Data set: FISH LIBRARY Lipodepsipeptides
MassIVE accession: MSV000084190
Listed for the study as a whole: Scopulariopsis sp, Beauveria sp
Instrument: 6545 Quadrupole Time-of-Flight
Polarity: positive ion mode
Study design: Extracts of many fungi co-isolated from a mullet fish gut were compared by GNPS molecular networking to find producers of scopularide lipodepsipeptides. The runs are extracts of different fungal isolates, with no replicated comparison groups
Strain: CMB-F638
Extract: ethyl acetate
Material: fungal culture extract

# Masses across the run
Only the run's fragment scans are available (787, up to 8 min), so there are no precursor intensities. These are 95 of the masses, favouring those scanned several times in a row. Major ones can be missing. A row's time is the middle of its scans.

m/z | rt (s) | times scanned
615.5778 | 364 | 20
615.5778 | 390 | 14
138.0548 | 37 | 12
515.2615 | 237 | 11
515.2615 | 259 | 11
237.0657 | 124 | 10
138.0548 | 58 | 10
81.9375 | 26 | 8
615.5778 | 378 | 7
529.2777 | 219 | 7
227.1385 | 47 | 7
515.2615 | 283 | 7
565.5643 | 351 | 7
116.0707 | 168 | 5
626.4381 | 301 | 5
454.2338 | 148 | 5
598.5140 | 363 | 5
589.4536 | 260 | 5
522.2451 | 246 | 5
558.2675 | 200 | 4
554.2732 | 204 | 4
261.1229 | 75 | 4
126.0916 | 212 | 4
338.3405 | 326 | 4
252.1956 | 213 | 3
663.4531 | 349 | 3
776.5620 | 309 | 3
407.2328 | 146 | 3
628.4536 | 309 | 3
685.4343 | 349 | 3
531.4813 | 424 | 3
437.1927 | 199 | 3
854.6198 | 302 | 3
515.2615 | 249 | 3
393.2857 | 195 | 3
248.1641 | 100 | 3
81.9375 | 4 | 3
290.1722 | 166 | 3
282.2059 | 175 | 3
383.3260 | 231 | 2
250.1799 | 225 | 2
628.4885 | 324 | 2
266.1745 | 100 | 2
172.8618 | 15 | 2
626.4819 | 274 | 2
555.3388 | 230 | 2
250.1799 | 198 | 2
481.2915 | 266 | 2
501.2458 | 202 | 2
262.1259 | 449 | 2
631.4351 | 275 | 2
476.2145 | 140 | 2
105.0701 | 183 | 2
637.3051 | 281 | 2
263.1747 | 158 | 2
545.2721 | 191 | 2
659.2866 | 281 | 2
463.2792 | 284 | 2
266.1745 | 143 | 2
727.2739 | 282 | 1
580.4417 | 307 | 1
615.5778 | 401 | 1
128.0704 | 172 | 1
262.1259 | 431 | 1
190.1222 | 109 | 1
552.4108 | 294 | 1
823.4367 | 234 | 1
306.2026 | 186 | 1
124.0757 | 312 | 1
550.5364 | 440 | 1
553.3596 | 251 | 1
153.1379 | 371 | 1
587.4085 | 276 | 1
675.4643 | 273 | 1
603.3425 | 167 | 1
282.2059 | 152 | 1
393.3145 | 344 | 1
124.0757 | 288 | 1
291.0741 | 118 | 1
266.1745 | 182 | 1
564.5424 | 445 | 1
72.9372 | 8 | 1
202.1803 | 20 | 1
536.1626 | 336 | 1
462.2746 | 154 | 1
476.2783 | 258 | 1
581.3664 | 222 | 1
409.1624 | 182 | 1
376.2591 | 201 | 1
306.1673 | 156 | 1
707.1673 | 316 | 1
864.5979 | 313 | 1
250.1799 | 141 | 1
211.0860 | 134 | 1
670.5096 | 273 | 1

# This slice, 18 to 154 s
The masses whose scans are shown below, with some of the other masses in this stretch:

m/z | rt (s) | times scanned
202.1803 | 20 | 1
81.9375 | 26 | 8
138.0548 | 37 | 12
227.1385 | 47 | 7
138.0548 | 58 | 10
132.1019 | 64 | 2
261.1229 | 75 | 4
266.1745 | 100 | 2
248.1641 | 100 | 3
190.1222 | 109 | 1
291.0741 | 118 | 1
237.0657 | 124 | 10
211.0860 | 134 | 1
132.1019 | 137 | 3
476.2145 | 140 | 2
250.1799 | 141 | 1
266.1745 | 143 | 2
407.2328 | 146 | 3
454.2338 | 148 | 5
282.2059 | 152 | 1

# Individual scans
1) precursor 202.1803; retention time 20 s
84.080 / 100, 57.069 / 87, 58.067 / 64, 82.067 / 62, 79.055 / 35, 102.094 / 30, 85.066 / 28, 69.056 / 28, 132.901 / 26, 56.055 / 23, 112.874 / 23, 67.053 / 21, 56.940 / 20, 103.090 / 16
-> Tentatively 4-Hydroxy-1-(2-hydroxyethyl)-2,2,6,6-tetramethylpiperidine, CC1(C)CC(O)CC(C)(C)N1CCO or a related isomer (C11H23NO2, [M+H]+). (p = 0.58).
Fragment ions: m/z 85.066 C5H9O+ loss of C6H15NO | m/z 84.080 C5H10N+ loss of C6H14O2 | m/z 82.067 C5H8N+ | m/z 79.055 C6H7+ | m/z 67.053 C5H7+ | m/z 58.067 C3H8N+ loss of C8H16O2 | m/z 57.069 C4H9+ loss of C7H15NO2
Candidates for C11H23NO2 [M+H]+, with the chance of each: 4-Hydroxy-1-(2-hydroxyethyl)-2,2,6,6-tetramethylpiperidine, CC1(C)CC(O)CC(C)(C)N1CCO (43%) | 1-(methoxymethyl)-2,2,6,6-tetramethylpiperidin-4-ol, COCN1C(C)(C)CC(O)CC1(C)C (4%) | not listed (53%)

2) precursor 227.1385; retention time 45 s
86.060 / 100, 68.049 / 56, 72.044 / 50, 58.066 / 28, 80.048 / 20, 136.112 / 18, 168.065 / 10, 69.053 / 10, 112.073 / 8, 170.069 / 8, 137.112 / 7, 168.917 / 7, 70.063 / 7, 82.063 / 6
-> Level 3: C11H18N2O3 | [M+H]+ | cyclo(L-Leu-L-4-Hyp) or isomer | CC(C)CC1NC(=O)C2CC(O)CN2C1=O. Class: Organic acids and derivatives / Carboxylic acids and derivatives.
Fragment ions: m/z 136.112 C9H14N+ loss of C2H5NO3 | m/z 86.060 C4H8NO+ loss of C7H11NO2 | m/z 82.063 C5H8N+ loss of C6H11NO3 | m/z 80.048 C5H6N+ loss of C6H13NO3 | m/z 72.044 C3H6NO+ loss of C8H13NO2 | m/z 70.063 C4H8N+ loss of C7H11NO3 | m/z 68.049 C4H6N+ loss of C7H13NO3 | m/z 58.066 C3H8N+ loss of C8H11NO3

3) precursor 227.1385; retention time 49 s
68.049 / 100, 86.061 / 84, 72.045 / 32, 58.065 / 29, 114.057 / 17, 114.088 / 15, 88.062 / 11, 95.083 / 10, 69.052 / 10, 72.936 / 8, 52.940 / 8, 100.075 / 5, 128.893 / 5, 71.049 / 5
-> Level 3: C11H18N2O3 | [M+H]+ | cyclo(L-Leu-L-4-Hyp) or isomer | CC(C)CC1NC(=O)C2CC(O)CN2C1=O. Compound class: Carboxylic acids and derivatives.
Fragment ions: m/z 86.061 C4H8NO+ loss of C7H11NO2 | m/z 72.045 C3H6NO+ loss of C8H13NO2 | m/z 68.049 C4H6N+ loss of C7H13NO3 | m/z 58.065 C3H8N+ loss of C8H11NO3

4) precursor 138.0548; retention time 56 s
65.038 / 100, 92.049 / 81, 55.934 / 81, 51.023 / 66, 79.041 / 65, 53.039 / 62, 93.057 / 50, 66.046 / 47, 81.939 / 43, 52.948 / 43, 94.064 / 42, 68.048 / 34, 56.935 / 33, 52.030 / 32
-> Ion formula C7H8NO2+; adduct and structure open. (p = 1.00). Likely class: Pyridines and derivatives.
Fragment ions: m/z 94.064 C6H8N+ loss of CO2 | m/z 92.049 C6H6N+ loss of CH2O2 | m/z 68.048 C4H6N+ loss of C3H2O2 | m/z 65.038 C5H5+ loss of C2H3NO2 | m/z 53.039 C4H5+ loss of C3H3NO2 | m/z 51.023 C4H3+ loss of C3H5NO2

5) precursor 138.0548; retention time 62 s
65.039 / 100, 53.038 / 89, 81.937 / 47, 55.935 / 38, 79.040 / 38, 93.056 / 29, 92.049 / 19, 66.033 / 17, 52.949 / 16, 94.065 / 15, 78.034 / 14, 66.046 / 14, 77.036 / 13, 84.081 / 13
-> Ion formula C7H8NO2+; adduct and structure open. (p = 1.00). Likely class: Pyridines and derivatives.
Fragment ions: m/z 94.065 C6H8N+ loss of CO2 | m/z 92.049 C6H6N+ loss of CH2O2 | m/z 78.034 C5H4N+ loss of C2H4O2 | m/z 66.033 C4H4N+ loss of C3H4O2 | m/z 65.039 C5H5+ loss of C2H3NO2 | m/z 53.038 C4H5+ loss of C3H3NO2

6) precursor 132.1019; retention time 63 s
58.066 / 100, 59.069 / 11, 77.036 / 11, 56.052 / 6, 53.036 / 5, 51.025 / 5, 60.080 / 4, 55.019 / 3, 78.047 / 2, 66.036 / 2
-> Ion formula C6H14NO2+; adduct and structure open. (p = 1.00). Likely class: Organonitrogen compounds.
Fragment ions: m/z 60.080 C3H10N+ loss of C3H4O2 | m/z 58.066 C3H8N+ loss of C3H6O2
Candidates for C6H13NO2 [M+H]+, with the chance of each: Beta-alanine betaine, C[N+](C)(C)CCC(=O)[O-] (63%) | not listed (37%)

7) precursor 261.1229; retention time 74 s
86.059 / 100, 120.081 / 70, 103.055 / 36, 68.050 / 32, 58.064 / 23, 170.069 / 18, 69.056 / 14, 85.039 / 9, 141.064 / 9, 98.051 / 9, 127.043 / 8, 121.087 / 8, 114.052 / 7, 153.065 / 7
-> Ion C14H17N2O3+, likely [M+H]+ of C14H16N2O3; structure open. (p = 0.97). Likely class: Carboxylic acids and derivatives.
Fragment ions: m/z 153.065 C7H9N2O2+ loss of C7H8O | m/z 141.064 C6H9N2O2+ loss of C8H8O | m/z 120.081 C8H10N+ loss of C6H7NO3 | m/z 103.055 C8H7+ loss of C6H10N2O3 | m/z 86.059 C4H8NO+ loss of C10H9NO2 | m/z 85.039 C3H5N2O+ loss of C11H12O2 | m/z 68.050 C4H6N+ loss of C10H11NO3 | m/z 58.064 C3H8N+
Candidates for C14H16N2O3 [M+H]+, with the chance of each: cyclo(Phe-4-Hyp), O=C1C(Cc2ccccc2)N=C(O)C2CC(O)CN12 (44%) | cyclo(-L-Phe-D-6-Hyp), O=C1C(Cc2ccccc2)N=C(O)C2(O)CCCN12 (21%) | O=C1NC(Cc2ccccc2)C(=O)N2CCC(O)C12 (7%) | 3S-hydroxylcyclo(S-Pro-S-Phe), O=C1NC(Cc2ccccc2)C(=O)N2C(O)CCC12 (6%) | not listed (22%)

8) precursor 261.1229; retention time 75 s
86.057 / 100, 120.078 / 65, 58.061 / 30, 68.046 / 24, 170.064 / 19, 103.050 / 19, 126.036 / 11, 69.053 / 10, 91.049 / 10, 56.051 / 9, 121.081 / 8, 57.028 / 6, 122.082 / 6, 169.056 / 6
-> Best ion formula, uncertain: C14H17N2O3+. This scan alone may not settle the call. Much of the strong signal is not assigned to this ion.

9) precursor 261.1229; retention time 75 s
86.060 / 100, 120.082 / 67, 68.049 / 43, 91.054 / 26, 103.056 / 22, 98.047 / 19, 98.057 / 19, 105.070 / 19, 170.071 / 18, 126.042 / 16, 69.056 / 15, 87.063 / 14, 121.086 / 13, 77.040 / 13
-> Ion C14H17N2O3+, likely [M+H]+ of C14H16N2O3; structure open. (p = 0.95). Likely class: Carboxylic acids and derivatives.
Fragment ions: m/z 120.082 C8H10N+ loss of C6H7NO3 | m/z 105.070 C8H9+ loss of C6H8N2O3 | m/z 91.054 C7H7+ loss of C7H10N2O3 | m/z 86.060 C4H8NO+ loss of C10H9NO2 | m/z 77.040 C6H5+ loss of C8H12N2O3 | m/z 68.049 C4H6N+ loss of C10H11NO3
Candidates for C14H16N2O3 [M+H]+, with the chance of each: cyclo(Phe-4-Hyp), O=C1C(Cc2ccccc2)N=C(O)C2CC(O)CN12 (43%) | cyclo(-L-Phe-D-6-Hyp), O=C1C(Cc2ccccc2)N=C(O)C2(O)CCCN12 (21%) | O=C1NC(Cc2ccccc2)C(=O)N2CCC(O)C12 (7%) | 3S-hydroxylcyclo(S-Pro-S-Phe), O=C1NC(Cc2ccccc2)C(=O)N2C(O)CCC12 (6%) | not listed (23%)

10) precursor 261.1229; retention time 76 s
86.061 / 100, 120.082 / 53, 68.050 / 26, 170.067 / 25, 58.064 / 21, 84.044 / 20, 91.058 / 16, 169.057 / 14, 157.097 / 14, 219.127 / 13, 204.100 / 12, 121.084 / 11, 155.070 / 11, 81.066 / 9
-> Ion C14H17N2O3+, likely [M+H]+ of C14H16N2O3; structure open. (p = 0.94). Likely class: Carboxylic acids and derivatives.
Fragment ions: m/z 204.100 C12H14NO2+ loss of C2H3NO | m/z 157.097 C7H13N2O2+ loss of C7H4O | m/z 155.070 C8H11O3+ loss of C6H6N2 | m/z 86.061 C4H8NO+ loss of C10H9NO2 | m/z 84.044 C4H6NO+ loss of C10H11NO2 | m/z 68.050 C4H6N+ loss of C10H11NO3 | m/z 58.064 C3H8N+
Candidates for C14H16N2O3 [M+H]+, with the chance of each: cyclo(Phe-4-Hyp), O=C1C(Cc2ccccc2)N=C(O)C2CC(O)CN12 (43%) | cyclo(-L-Phe-D-6-Hyp), O=C1C(Cc2ccccc2)N=C(O)C2(O)CCCN12 (21%) | O=C1NC(Cc2ccccc2)C(=O)N2CCC(O)C12 (7%) | 3S-hydroxylcyclo(S-Pro-S-Phe), O=C1NC(Cc2ccccc2)C(=O)N2C(O)CCC12 (6%) | not listed (23%)

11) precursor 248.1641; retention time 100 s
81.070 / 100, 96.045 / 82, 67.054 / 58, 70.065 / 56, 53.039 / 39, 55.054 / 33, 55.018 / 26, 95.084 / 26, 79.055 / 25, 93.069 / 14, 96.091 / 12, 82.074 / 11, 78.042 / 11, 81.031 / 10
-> Ion C15H22NO2+, likely [M+H]+ of C15H21NO2; structure open. (p = 0.84).
Fragment ions: m/z 96.045 C5H6NO+ loss of C10H16O | m/z 95.084 C7H11+ loss of C8H11NO2 | m/z 93.069 C7H9+ loss of C8H13NO2 | m/z 81.070 C6H9+ loss of C9H13NO2 | m/z 81.031 C5H5O+ loss of C10H17NO | m/z 79.055 C6H7+ loss of C9H15NO2 | m/z 70.065 C4H8N+ loss of C11H14O2 | m/z 67.054 C5H7+ loss of C10H15NO2 | m/z 55.054 C4H7+ loss of C11H15NO2 | m/z 55.018 C3H3O+ loss of C12H19NO | m/z 53.039 C4H5+ loss of C11H17NO2
Candidates for C15H21NO2 [M+H]+, with the chance of each: CC=CC=CCCC(=O)C(C)C(=O)N1C=CCC1 (in silico) (12%) | not listed (88%)

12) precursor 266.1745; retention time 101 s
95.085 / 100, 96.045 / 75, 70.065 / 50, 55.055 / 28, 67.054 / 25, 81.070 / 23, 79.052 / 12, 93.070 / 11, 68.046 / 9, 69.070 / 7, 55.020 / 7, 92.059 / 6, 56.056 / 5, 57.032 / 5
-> Ion C15H24NO3+, likely [M+H]+ of C15H23NO3; structure open. (p = 0.96). Likely class: Organooxygen compounds.
Fragment ions: m/z 96.045 C5H6NO+ loss of C10H18O2 | m/z 95.085 C7H11+ loss of C8H13NO3 | m/z 93.070 C7H9+ loss of C8H15NO3 | m/z 81.070 C6H9+ loss of C9H15NO3 | m/z 79.052 C6H7+ loss of C9H17NO3 | m/z 70.065 C4H8N+ loss of C11H16O3 | m/z 69.070 C5H9+ loss of C10H15NO3 | m/z 67.054 C5H7+ loss of C10H17NO3 | m/z 57.032 C3H5O+ | m/z 55.055 C4H7+
Candidates for C15H25NO4 [M+H-H2O]+, with the chance of each: CC(C(=O)CCCCC(O)C(C)O)C(=O)N1C=CCC1 (10%) | not listed (90%)

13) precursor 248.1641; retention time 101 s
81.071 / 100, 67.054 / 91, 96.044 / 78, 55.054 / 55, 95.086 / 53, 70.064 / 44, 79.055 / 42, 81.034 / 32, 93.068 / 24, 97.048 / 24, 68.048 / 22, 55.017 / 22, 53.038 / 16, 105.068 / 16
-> Ion formula C15H22NO2+; adduct and structure open. (p = 1.00).
Fragment ions: m/z 105.068 C8H9+ loss of C7H13NO2 | m/z 96.044 C5H6NO+ loss of C10H16O | m/z 95.086 C7H11+ loss of C8H11NO2 | m/z 93.068 C7H9+ loss of C8H13NO2 | m/z 81.071 C6H9+ loss of C9H13NO2 | m/z 81.034 C5H5O+ loss of C10H17NO | m/z 79.055 C6H7+ loss of C9H15NO2 | m/z 70.064 C4H8N+ loss of C11H14O2 | m/z 68.048 C4H6N+ loss of C11H16O2 | m/z 67.054 C5H7+ loss of C10H15NO2 | m/z 55.054 C4H7+ loss of C11H15NO2 | m/z 55.017 C3H3O+ loss of C12H19NO | m/z 53.038 C4H5+ loss of C11H17NO2

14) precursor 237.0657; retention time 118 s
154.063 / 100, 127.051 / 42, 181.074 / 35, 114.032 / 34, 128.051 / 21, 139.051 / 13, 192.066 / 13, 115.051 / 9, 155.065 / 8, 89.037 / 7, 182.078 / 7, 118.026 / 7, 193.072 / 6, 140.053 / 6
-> Ion C14H9N2O2+, likely [M+H]+ of C14H8N2O2; structure open. (p = 0.83).
Fragment ions: m/z 181.074 C12H9N2+ loss of C2O2 | m/z 154.063 C11H8N+ loss of C3HNO2 | m/z 89.037 C7H5+ loss of C7H4N2O2
Candidates for C14H8N2O2 [M+H]+, with the chance of each: indazolo[2,3-a][3,1]benzoxazin-5-one, O=c1oc2c3ccccc3nn2c2ccccc12 (19%) | Quinolactacide, O=C1c2c([nH]c3ccccc3c2=O)-c2cccn21 (15%) | not listed (66%)

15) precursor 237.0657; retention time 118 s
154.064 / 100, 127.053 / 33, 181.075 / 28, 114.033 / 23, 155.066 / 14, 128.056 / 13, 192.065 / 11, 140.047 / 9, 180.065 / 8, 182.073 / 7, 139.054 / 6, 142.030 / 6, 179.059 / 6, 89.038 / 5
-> Ion C14H9N2O2+, likely [M+H]+ of C14H8N2O2; structure open. This scan alone may not settle the call. (p = 0.79).
Fragment ions: m/z 181.075 C12H9N2+ loss of C2O2 | m/z 179.059 C12H7N2+ loss of C2H2O2 | m/z 154.064 C11H8N+ loss of C3HNO2 | m/z 139.054 C11H7+ loss of C3H2N2O2 | m/z 127.053 C10H7+ loss of C4H2N2O2 | m/z 89.038 C7H5+ loss of C7H4N2O2
Candidates for C14H8N2O2 [M+H]+, with the chance of each: indazolo[2,3-a][3,1]benzoxazin-5-one, O=c1oc2c3ccccc3nn2c2ccccc12 (17%) | Quinolactacide, O=C1c2c([nH]c3ccccc3c2=O)-c2cccn21 (14%) | not listed (69%)

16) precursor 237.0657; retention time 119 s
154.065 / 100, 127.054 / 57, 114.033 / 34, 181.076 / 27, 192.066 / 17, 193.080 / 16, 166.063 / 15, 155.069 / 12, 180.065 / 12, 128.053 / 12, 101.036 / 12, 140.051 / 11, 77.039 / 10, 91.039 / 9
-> Ion C14H9N2O2+, likely [M+H]+ of C14H8N2O2; structure open. (p = 0.83).
Fragment ions: m/z 181.076 C12H9N2+ loss of C2O2 | m/z 166.063 C12H8N+ loss of C2HNO2 | m/z 154.065 C11H8N+ loss of C3HNO2 | m/z 140.051 C10H6N+ loss of C4H3NO2 | m/z 127.054 C10H7+ loss of C4H2N2O2 | m/z 77.039 C6H5+ loss of C8H4N2O2
Candidates for C14H8N2O2 [M+H]+, with the chance of each: indazolo[2,3-a][3,1]benzoxazin-5-one, O=c1oc2c3ccccc3nn2c2ccccc12 (19%) | Quinolactacide, O=C1c2c([nH]c3ccccc3c2=O)-c2cccn21 (15%) | not listed (66%)

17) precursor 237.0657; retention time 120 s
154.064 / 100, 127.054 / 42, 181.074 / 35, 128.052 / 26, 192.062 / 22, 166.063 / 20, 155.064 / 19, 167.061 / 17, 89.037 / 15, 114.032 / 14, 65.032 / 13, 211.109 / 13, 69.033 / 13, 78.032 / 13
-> Ion C14H9N2O2+, likely [M+H]+ of C14H8N2O2; structure open. (p = 0.81).
Fragment ions: m/z 181.074 C12H9N2+ loss of C2O2 | m/z 167.061 C11H7N2+ loss of C3H2O2 | m/z 166.063 C12H8N+ loss of C2HNO2 | m/z 154.064 C11H8N+ loss of C3HNO2 | m/z 127.054 C10H7+ loss of C4H2N2O2 | m/z 89.037 C7H5+ loss of C7H4N2O2 | m/z 78.032 C5H4N+ loss of C9H5NO2
Candidates for C14H8N2O2 [M+H]+, with the chance of each: indazolo[2,3-a][3,1]benzoxazin-5-one, O=c1oc2c3ccccc3nn2c2ccccc12 (19%) | Quinolactacide, O=C1c2c([nH]c3ccccc3c2=O)-c2cccn21 (15%) | not listed (66%)

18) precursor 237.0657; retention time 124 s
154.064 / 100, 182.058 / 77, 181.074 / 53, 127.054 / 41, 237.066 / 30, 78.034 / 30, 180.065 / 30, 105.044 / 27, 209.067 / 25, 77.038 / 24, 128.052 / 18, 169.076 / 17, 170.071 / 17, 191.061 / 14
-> Ion C14H9N2O2+, likely [M+H]+ of C14H8N2O2; structure open. (p = 0.95).
Fragment ions: m/z 237.066 C14H9N2O2+ precursor | m/z 191.061 C13H7N2+ loss of CH2O2 | m/z 182.058 C12H8NO+ loss of C2HNO | m/z 181.074 C12H9N2+ loss of C2O2 | m/z 154.064 C11H8N+ loss of C3HNO2 | m/z 127.054 C10H7+ loss of C4H2N2O2 | m/z 105.044 C6H5N2+ loss of C8H4O2 | m/z 78.034 C5H4N+ loss of C9H5NO2 | m/z 77.038 C6H5+ loss of C8H4N2O2
Candidates for C14H8N2O2 [M+H]+, with the chance of each: Quinolactacide, O=C1c2c([nH]c3ccccc3c2=O)-c2cccn21 (48%) | 1-hydroxy-9-oxo-10H-acridine-4-carbonitrile, N#Cc1ccc(O)c2c(=O)c3ccccc3[nH]c12 (3%) | not listed (49%)

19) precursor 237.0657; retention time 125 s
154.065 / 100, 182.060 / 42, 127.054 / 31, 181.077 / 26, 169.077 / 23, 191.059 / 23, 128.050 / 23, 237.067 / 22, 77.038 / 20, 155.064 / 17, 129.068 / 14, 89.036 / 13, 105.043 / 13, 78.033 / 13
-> Ion C14H9N2O2+, likely [M+H]+ of C14H8N2O2; structure open. (p = 0.96).
Fragment ions: m/z 237.067 C14H9N2O2+ precursor | m/z 191.059 C13H7N2+ loss of CH2O2 | m/z 182.060 C12H8NO+ loss of C2HNO | m/z 181.077 C12H9N2+ loss of C2O2 | m/z 154.065 C11H8N+ loss of C3HNO2 | m/z 128.050 C9H6N+ loss of C5H3NO2 | m/z 127.054 C10H7+ loss of C4H2N2O2 | m/z 105.043 C6H5N2+ loss of C8H4O2 | m/z 78.033 C5H4N+ loss of C9H5NO2 | m/z 77.038 C6H5+ loss of C8H4N2O2
Candidates for C14H8N2O2 [M+H]+, with the chance of each: Quinolactacide, O=C1c2c([nH]c3ccccc3c2=O)-c2cccn21 (48%) | 1-hydroxy-9-oxo-10H-acridine-4-carbonitrile, N#Cc1ccc(O)c2c(=O)c3ccccc3[nH]c12 (3%) | not listed (49%)

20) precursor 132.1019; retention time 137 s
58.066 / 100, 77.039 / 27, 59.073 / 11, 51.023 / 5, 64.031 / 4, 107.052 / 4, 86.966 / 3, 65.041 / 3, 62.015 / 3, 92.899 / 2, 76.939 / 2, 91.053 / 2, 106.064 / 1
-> Ion C6H14NO2+, likely [M+H]+ of C6H13NO2; structure open. (p = 0.73).
Fragment ions: m/z 58.066 C3H8N+ loss of C3H6O2 | m/z 51.023 C4H3+
Candidates, with the chance of each: Alanine betaine, CC(C(=O)[O-])[N+](C)(C)C as [M+H]+ (33%) | (2-methoxy-2-oxoethyl)-trimethylazanium, COC(=O)C[N+](C)(C)C as [M]+ (7%) | Beta-alanine betaine, C[N+](C)(C)CCC(=O)[O-] as [M+H]+ (4%) | (3-hydroxy-2-oxopropyl)-trimethylazanium, C[N+](C)(C)CC(=O)CO as [M]+ (4%) | not listed (52%)

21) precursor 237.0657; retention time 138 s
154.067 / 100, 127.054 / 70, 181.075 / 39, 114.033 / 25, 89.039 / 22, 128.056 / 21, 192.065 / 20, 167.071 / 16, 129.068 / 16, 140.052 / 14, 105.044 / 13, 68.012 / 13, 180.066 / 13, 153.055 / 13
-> Ion C14H9N2O2+, likely [M+H]+ of C14H8N2O2; structure open.

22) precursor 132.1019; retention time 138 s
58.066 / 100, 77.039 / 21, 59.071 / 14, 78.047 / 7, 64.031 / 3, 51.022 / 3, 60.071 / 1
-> Ion C6H14NO2+, likely [M+H]+ of C6H13NO2; structure open. (p = 0.73).
Fragment ions: m/z 58.066 C3H8N+ loss of C3H6O2
Candidates, with the chance of each: Alanine betaine, CC(C(=O)[O-])[N+](C)(C)C as [M+H]+ (33%) | (2-methoxy-2-oxoethyl)-trimethylazanium, COC(=O)C[N+](C)(C)C as [M]+ (7%) | Beta-alanine betaine, C[N+](C)(C)CCC(=O)[O-] as [M+H]+ (4%) | (3-hydroxy-2-oxopropyl)-trimethylazanium, C[N+](C)(C)CC(=O)CO as [M]+ (4%) | not listed (52%)

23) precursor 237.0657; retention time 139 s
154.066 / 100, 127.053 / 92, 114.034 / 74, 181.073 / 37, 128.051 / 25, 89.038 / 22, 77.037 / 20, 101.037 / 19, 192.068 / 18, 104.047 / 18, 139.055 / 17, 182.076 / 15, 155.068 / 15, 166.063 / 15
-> Ion C14H9N2O2+, likely [M+H]+ of C14H8N2O2; structure open. (p = 0.81).
Fragment ions: m/z 181.073 C12H9N2+ loss of C2O2 | m/z 166.063 C12H8N+ loss of C2HNO2 | m/z 154.066 C11H8N+ loss of C3HNO2 | m/z 139.055 C11H7+ loss of C3H2N2O2 | m/z 127.053 C10H7+ loss of C4H2N2O2 | m/z 101.037 C8H5+ loss of C6H4N2O2 | m/z 89.038 C7H5+ loss of C7H4N2O2 | m/z 77.037 C6H5+ loss of C8H4N2O2
Candidates for C14H8N2O2 [M+H]+, with the chance of each: indazolo[2,3-a][3,1]benzoxazin-5-one, O=c1oc2c3ccccc3nn2c2ccccc12 (19%) | Quinolactacide, O=C1c2c([nH]c3ccccc3c2=O)-c2cccn21 (15%) | not listed (66%)

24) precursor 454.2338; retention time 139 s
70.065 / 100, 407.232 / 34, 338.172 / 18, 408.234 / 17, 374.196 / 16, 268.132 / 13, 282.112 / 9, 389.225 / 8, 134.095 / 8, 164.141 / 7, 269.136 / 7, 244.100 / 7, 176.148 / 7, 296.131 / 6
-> Ion C25H32N3O5+, likely [M+H]+ of C25H31N3O5; structure open. (p = 0.81).
Fragment ions: m/z 374.196 C21H28NO5+ loss of C4H4N2 | m/z 282.112 C17H16NO3+ loss of C8H16N2O2 | m/z 269.136 C14H21O5+ loss of C11H11N3 | m/z 268.132 C17H18NO2+ loss of C8H14N2O3 | m/z 164.141 C11H18N+ | m/z 134.095 C9H12N+ | m/z 70.065 C4H8N+
Candidates for C25H31N3O5 [M+H]+, with the chance of each: Citrinalin B, CC1(C)CC(=O)c2c(ccc3c2NC(=O)C32CC3([N+](=O)[O-])CN4CCCC4CC3C2(C)C)O1 (49%) | Cycloexpansamine B, CC1(C)CC(=O)c2c(O)ccc3c2N1C(=O)C31CC2([N+](=O)[O-])CN3CCCC3CC2C1(C)C (23%) | not listed (28%)

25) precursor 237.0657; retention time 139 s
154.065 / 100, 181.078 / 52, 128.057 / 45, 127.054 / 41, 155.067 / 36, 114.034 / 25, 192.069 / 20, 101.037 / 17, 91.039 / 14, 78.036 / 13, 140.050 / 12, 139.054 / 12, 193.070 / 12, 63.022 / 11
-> Ion C14H9N2O2+, likely [M+H]+ of C14H8N2O2; structure open. This scan alone may not settle the call. (p = 0.79).
Fragment ions: m/z 154.065 C11H8N+ loss of C3HNO2 | m/z 140.050 C10H6N+ loss of C4H3NO2 | m/z 139.054 C11H7+ loss of C3H2N2O2 | m/z 127.054 C10H7+ loss of C4H2N2O2 | m/z 101.037 C8H5+ loss of C6H4N2O2 | m/z 63.022 C5H3+ loss of C9H6N2O2
Candidates for C14H8N2O2 [M+H]+, with the chance of each: indazolo[2,3-a][3,1]benzoxazin-5-one, O=c1oc2c3ccccc3nn2c2ccccc12 (17%) | Quinolactacide, O=C1c2c([nH]c3ccccc3c2=O)-c2cccn21 (14%) | not listed (69%)

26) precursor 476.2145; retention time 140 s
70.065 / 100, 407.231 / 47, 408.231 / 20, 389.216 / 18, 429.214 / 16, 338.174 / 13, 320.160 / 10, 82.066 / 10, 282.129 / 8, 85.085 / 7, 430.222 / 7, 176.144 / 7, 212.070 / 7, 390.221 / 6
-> Best ion formula, uncertain: C25H31N3NaO5+. This scan alone may not settle the call. (p = 0.69).
Fragment ions: m/z 407.231 C25H31N2O3+ loss of NNaO2 | m/z 389.216 C23H30N2NaO2+ loss of C2HNO3 | m/z 176.144 C12H18N+ | m/z 82.066 C5H8N+ | m/z 70.065 C4H8N+
Candidates for C25H31N3O5 [M+Na]+, with the chance of each: Citrinalin B, CC1(C)CC(=O)c2c(ccc3c2NC(=O)C32CC3([N+](=O)[O-])CN4CCCC4CC3C2(C)C)O1 (30%) | Cycloexpansamine B, CC1(C)CC(=O)c2c(O)ccc3c2N1C(=O)C31CC2([N+](=O)[O-])CN3CCCC3CC2C1(C)C (7%) | not listed (63%)

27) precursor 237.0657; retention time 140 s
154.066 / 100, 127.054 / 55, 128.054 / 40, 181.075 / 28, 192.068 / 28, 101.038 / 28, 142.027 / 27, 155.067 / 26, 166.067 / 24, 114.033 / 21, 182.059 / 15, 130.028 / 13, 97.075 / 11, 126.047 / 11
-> Ion C14H9N2O2+, likely [M+H]+ of C14H8N2O2; structure open. This scan alone may not settle the call. (p = 0.79).
Fragment ions: m/z 182.059 C12H8NO+ loss of C2HNO | m/z 181.075 C12H9N2+ loss of C2O2 | m/z 154.066 C11H8N+ loss of C3HNO2 | m/z 127.054 C10H7+ loss of C4H2N2O2 | m/z 101.038 C8H5+ loss of C6H4N2O2
Candidates for C14H8N2O2 [M+H]+, with the chance of each: indazolo[2,3-a][3,1]benzoxazin-5-one, O=c1oc2c3ccccc3nn2c2ccccc12 (17%) | Quinolactacide, O=C1c2c([nH]c3ccccc3c2=O)-c2cccn21 (14%) | not listed (69%)

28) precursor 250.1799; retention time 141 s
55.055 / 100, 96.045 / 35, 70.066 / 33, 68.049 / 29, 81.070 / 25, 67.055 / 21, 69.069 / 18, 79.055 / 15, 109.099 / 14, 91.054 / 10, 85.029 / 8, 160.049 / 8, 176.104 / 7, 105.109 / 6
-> Ion C15H24NO2+, likely [M+H]+ of C15H23NO2; structure open. (p = 0.87).
Fragment ions: m/z 109.099 C8H13+ loss of C7H11NO2 | m/z 96.045 C5H6NO+ loss of C10H18O | m/z 91.054 C7H7+ loss of C8H17NO2 | m/z 85.029 C4H5O2+ loss of C11H19N | m/z 81.070 C6H9+ loss of C9H15NO2 | m/z 79.055 C6H7+ loss of C9H17NO2 | m/z 70.066 C4H8N+ loss of C11H16O2 | m/z 69.069 C5H9+ loss of C10H15NO2 | m/z 68.049 C4H6N+ loss of C11H18O2 | m/z 67.055 C5H7+ loss of C10H17NO2 | m/z 55.055 C4H7+ loss of C11H17NO2
Candidates for C15H23NO2 [M+H]+, with the chance of each: 1-(2,3-dihydro-1H-pyrrol-1-yl)-2-methyldec-8-ene-1,3-dione, CC=CCCCCC(=O)C(C)C(=O)N1C=CCC1 (18%) | not listed (82%)

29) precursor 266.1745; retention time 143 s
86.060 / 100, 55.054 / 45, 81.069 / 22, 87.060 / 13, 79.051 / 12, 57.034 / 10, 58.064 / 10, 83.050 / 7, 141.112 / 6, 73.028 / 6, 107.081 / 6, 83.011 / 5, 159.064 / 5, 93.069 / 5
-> Ion C15H24NO3+, likely [M+H]+ of C15H23NO3; structure open. (p = 0.94).
Fragment ions: m/z 93.069 C7H9+ loss of C8H15NO3 | m/z 86.060 C4H8NO+ loss of C11H16O2 | m/z 83.050 C5H7O+ loss of C10H17NO2 | m/z 83.011 C4H3O2+ loss of C11H21NO | m/z 81.069 C6H9+ loss of C9H15NO3 | m/z 73.028 C3H5O2+ loss of C12H19NO | m/z 58.064 C3H8N+ | m/z 57.034 C3H5O+ | m/z 55.054 C4H7+

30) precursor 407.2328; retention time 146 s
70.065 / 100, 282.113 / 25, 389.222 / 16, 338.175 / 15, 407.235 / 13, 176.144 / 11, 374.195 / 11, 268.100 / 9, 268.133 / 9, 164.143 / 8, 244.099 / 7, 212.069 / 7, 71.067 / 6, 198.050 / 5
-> Losses from the precursor: H2O to 389.222. Small ions: 70.065 C4H8N+. Possible markers: 70.065 (proline immonium). Formula candidates: C20H36N2NaO3S+ 0.09.

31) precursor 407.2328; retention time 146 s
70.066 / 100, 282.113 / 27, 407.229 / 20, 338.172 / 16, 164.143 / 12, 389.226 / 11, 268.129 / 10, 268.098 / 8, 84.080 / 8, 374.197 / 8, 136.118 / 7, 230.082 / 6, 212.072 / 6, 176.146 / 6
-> Losses from the precursor: H2O to 389.226. Small ions: 84.080 C5H10N+, 70.066 C4H8N+. Possible markers: 70.066 (proline immonium). Formula candidates: C25H31N2O3+ 0.13.

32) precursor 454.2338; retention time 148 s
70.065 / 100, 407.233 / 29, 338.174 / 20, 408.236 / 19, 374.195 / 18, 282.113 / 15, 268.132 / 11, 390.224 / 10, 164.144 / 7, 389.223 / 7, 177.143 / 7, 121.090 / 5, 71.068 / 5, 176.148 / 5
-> Ion C25H32N3O5+, likely [M+H]+ of C25H31N3O5; structure open. (p = 0.83).
Fragment ions: m/z 374.195 C21H28NO5+ loss of C4H4N2 | m/z 338.174 C21H24NO3+ loss of C4H8N2O2 | m/z 282.113 C17H16NO3+ loss of C8H16N2O2 | m/z 268.132 C17H18NO2+ loss of C8H14N2O3 | m/z 164.144 C11H18N+ | m/z 70.065 C4H8N+
Candidates for C25H31N3O5 [M+H]+, with the chance of each: Citrinalin B, CC1(C)CC(=O)c2c(ccc3c2NC(=O)C32CC3([N+](=O)[O-])CN4CCCC4CC3C2(C)C)O1 (49%) | Cycloexpansamine B, CC1(C)CC(=O)c2c(O)ccc3c2N1C(=O)C31CC2([N+](=O)[O-])CN3CCCC3CC2C1(C)C (23%) | not listed (28%)

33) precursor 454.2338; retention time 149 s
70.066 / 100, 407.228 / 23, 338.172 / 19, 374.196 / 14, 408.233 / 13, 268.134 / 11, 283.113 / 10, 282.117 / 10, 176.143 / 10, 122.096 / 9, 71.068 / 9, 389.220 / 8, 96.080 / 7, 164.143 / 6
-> Ion C25H32N3O5+, likely [M+H]+ of C25H31N3O5; structure open. (p = 0.81).
Fragment ions: m/z 374.196 C21H28NO5+ loss of C4H4N2 | m/z 268.134 C17H18NO2+ loss of C8H14N2O3 | m/z 176.143 C12H18N+ | m/z 164.143 C11H18N+ | m/z 122.096 C8H12N+ | m/z 96.080 C6H10N+ | m/z 70.066 C4H8N+
Candidates for C25H31N3O5 [M+H]+, with the chance of each: Citrinalin B, CC1(C)CC(=O)c2c(ccc3c2NC(=O)C32CC3([N+](=O)[O-])CN4CCCC4CC3C2(C)C)O1 (49%) | Cycloexpansamine B, CC1(C)CC(=O)c2c(O)ccc3c2N1C(=O)C31CC2([N+](=O)[O-])CN3CCCC3CC2C1(C)C (23%) | not listed (28%)

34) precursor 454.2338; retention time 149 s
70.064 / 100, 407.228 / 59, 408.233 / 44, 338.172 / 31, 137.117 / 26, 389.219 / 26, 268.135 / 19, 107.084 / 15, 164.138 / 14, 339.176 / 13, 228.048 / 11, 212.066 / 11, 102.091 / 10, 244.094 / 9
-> Ion C25H32N3O5+, likely [M+H]+ of C25H31N3O5; structure open. (p = 0.81).
Fragment ions: m/z 268.135 C17H18NO2+ loss of C8H14N2O3 | m/z 212.066 C8H10N3O4+ | m/z 164.138 C6H18N3O2+ | m/z 107.084 C8H11+ | m/z 102.091 C5H12NO+ | m/z 70.064 C4H8N+
Candidates for C25H31N3O5 [M+H]+, with the chance of each: Citrinalin B, CC1(C)CC(=O)c2c(ccc3c2NC(=O)C32CC3([N+](=O)[O-])CN4CCCC4CC3C2(C)C)O1 (49%) | Cycloexpansamine B, CC1(C)CC(=O)c2c(O)ccc3c2N1C(=O)C31CC2([N+](=O)[O-])CN3CCCC3CC2C1(C)C (23%) | not listed (28%)

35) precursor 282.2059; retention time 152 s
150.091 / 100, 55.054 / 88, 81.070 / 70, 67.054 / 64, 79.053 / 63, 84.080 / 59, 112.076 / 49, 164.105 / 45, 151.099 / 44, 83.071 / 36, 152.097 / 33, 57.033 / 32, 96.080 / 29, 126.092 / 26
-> Best ion formula, uncertain: C16H28NO3+. (p = 0.57).
Fragment ions: m/z 164.105 C10H14NO+ loss of C6H14O2 | m/z 150.091 C9H12NO+ loss of C7H16O2 | m/z 126.092 C7H12NO+ loss of C9H16O2 | m/z 112.076 C6H10NO+ loss of C10H18O2 | m/z 96.080 C6H10N+ loss of C10H18O3 | m/z 84.080 C5H10N+ loss of C11H18O3 | m/z 81.070 C6H9+ | m/z 79.053 C6H7+ | m/z 67.054 C5H7+ | m/z 57.033 C3H5O+ | m/z 55.054 C4H7+

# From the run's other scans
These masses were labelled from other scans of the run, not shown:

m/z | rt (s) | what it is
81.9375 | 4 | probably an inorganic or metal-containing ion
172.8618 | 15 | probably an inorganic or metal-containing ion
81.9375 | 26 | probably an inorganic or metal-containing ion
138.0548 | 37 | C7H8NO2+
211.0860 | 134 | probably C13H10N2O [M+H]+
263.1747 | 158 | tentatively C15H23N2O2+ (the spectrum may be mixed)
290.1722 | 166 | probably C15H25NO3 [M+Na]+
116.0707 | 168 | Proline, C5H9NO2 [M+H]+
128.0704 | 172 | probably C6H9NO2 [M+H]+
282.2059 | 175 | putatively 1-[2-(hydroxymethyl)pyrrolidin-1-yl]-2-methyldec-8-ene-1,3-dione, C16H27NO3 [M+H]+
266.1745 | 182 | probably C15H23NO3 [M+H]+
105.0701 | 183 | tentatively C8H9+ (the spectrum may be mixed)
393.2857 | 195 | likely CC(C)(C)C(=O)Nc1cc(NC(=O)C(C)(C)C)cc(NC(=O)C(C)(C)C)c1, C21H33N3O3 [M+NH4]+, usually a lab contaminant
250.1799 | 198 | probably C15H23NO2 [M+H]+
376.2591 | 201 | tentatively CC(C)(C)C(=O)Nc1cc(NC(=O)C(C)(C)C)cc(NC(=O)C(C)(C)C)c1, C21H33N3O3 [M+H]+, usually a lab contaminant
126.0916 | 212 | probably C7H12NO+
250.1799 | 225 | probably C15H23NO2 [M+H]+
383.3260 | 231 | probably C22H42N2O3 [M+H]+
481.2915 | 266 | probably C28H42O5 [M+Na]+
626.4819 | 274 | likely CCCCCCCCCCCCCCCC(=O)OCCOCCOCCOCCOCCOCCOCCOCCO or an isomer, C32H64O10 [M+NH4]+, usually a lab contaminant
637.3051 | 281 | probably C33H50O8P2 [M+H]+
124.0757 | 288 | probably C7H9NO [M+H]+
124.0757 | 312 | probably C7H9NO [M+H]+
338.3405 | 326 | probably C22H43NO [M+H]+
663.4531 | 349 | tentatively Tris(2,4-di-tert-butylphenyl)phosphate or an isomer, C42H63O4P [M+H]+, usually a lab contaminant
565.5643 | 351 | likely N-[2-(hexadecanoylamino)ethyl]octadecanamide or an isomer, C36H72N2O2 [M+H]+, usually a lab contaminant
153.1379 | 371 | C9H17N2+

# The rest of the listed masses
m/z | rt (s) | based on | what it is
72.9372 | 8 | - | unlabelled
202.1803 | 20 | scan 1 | tentatively 4-Hydroxy-1-(2-hydroxyethyl)-2,2,6,6-tetramethylpiperidine or an isomer, C11H23NO2 [M+H]+, usually a lab contaminant
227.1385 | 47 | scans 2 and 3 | tentatively cyclo(L-Leu-L-4-Hyp) or an isomer, C11H18N2O3 [M+H]+
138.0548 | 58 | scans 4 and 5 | C7H8NO2+
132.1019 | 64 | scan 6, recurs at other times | C6H14NO2+ (perhaps background, or a peak's tail)
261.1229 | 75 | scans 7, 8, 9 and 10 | probably C14H16N2O3 [M+H]+
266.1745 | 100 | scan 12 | probably C15H23NO3 [M+H]+
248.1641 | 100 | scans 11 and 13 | probably C15H21NO2 [M+H]+
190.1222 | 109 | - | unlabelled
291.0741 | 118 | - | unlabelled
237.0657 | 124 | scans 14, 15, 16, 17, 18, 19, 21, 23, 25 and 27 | probably C14H8N2O2 [M+H]+
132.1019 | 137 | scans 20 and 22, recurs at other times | probably C6H13NO2 [M+H]+ (perhaps background, or a peak's tail)
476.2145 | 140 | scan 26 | tentatively C25H31N3NaO5+
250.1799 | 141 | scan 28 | probably C15H23NO2 [M+H]+
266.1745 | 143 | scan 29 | probably C15H23NO3 [M+H]+
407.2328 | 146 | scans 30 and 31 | unlabelled
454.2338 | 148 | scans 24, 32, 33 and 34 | probably C25H31N3O5 [M+H]+
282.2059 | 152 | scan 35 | tentatively C16H28NO3+
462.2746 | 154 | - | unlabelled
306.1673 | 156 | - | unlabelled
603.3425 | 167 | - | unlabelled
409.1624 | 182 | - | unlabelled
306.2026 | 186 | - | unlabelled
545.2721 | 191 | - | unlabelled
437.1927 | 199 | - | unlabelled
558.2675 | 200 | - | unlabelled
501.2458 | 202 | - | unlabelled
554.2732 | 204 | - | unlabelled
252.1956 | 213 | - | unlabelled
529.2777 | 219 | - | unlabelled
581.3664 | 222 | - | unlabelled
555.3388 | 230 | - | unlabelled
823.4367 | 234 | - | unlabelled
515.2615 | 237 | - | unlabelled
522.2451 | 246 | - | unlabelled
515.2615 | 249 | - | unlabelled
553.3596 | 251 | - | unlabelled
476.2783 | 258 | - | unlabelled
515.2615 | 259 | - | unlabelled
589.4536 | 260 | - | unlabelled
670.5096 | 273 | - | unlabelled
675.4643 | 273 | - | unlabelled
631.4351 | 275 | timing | probably [M+Na]+ of the molecule that gives 626.4819 (C32H64O10), usually a lab contaminant
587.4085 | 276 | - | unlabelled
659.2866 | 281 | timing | probably [M+Na]+ of the molecule that gives 637.3051 (C33H50O8P2)
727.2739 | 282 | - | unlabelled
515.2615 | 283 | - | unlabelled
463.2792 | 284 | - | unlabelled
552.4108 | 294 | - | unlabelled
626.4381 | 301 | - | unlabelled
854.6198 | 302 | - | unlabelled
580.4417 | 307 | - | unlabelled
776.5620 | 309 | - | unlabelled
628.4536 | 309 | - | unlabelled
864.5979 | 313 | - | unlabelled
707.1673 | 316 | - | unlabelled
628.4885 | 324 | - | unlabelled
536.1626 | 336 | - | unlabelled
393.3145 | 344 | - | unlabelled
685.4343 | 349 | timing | probably [M+Na]+ of the molecule that gives 663.4531 (tentatively Tris(2,4-di-tert-butylphenyl)phosphate or an isomer), usually a lab contaminant
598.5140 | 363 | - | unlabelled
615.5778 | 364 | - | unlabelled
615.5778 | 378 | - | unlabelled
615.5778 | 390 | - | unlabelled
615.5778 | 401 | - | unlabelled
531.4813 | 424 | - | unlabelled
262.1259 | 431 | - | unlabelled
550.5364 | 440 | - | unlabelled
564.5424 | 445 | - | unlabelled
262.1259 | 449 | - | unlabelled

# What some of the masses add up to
- At 274 s, 2 masses probably come from one molecule, likely CCCCCCCCCCCCCCCC(=O)OCCOCCOCCOCCOCCOCCOCCOCCO or an isomer (C32H64O10), usually a lab contaminant: 626.4819 [M+NH4]+ and 631.4351 [M+Na]+.
- At 281 s, 2 masses probably come from one molecule, C33H50O8P2: 637.3051 [M+H]+ and 659.2866 [M+Na]+.
- At 349 s, 2 masses probably come from one molecule, tentatively Tris(2,4-di-tert-butylphenyl)phosphate or an isomer (C42H63O4P), usually a lab contaminant: 663.4531 [M+H]+ and 685.4343 [M+Na]+.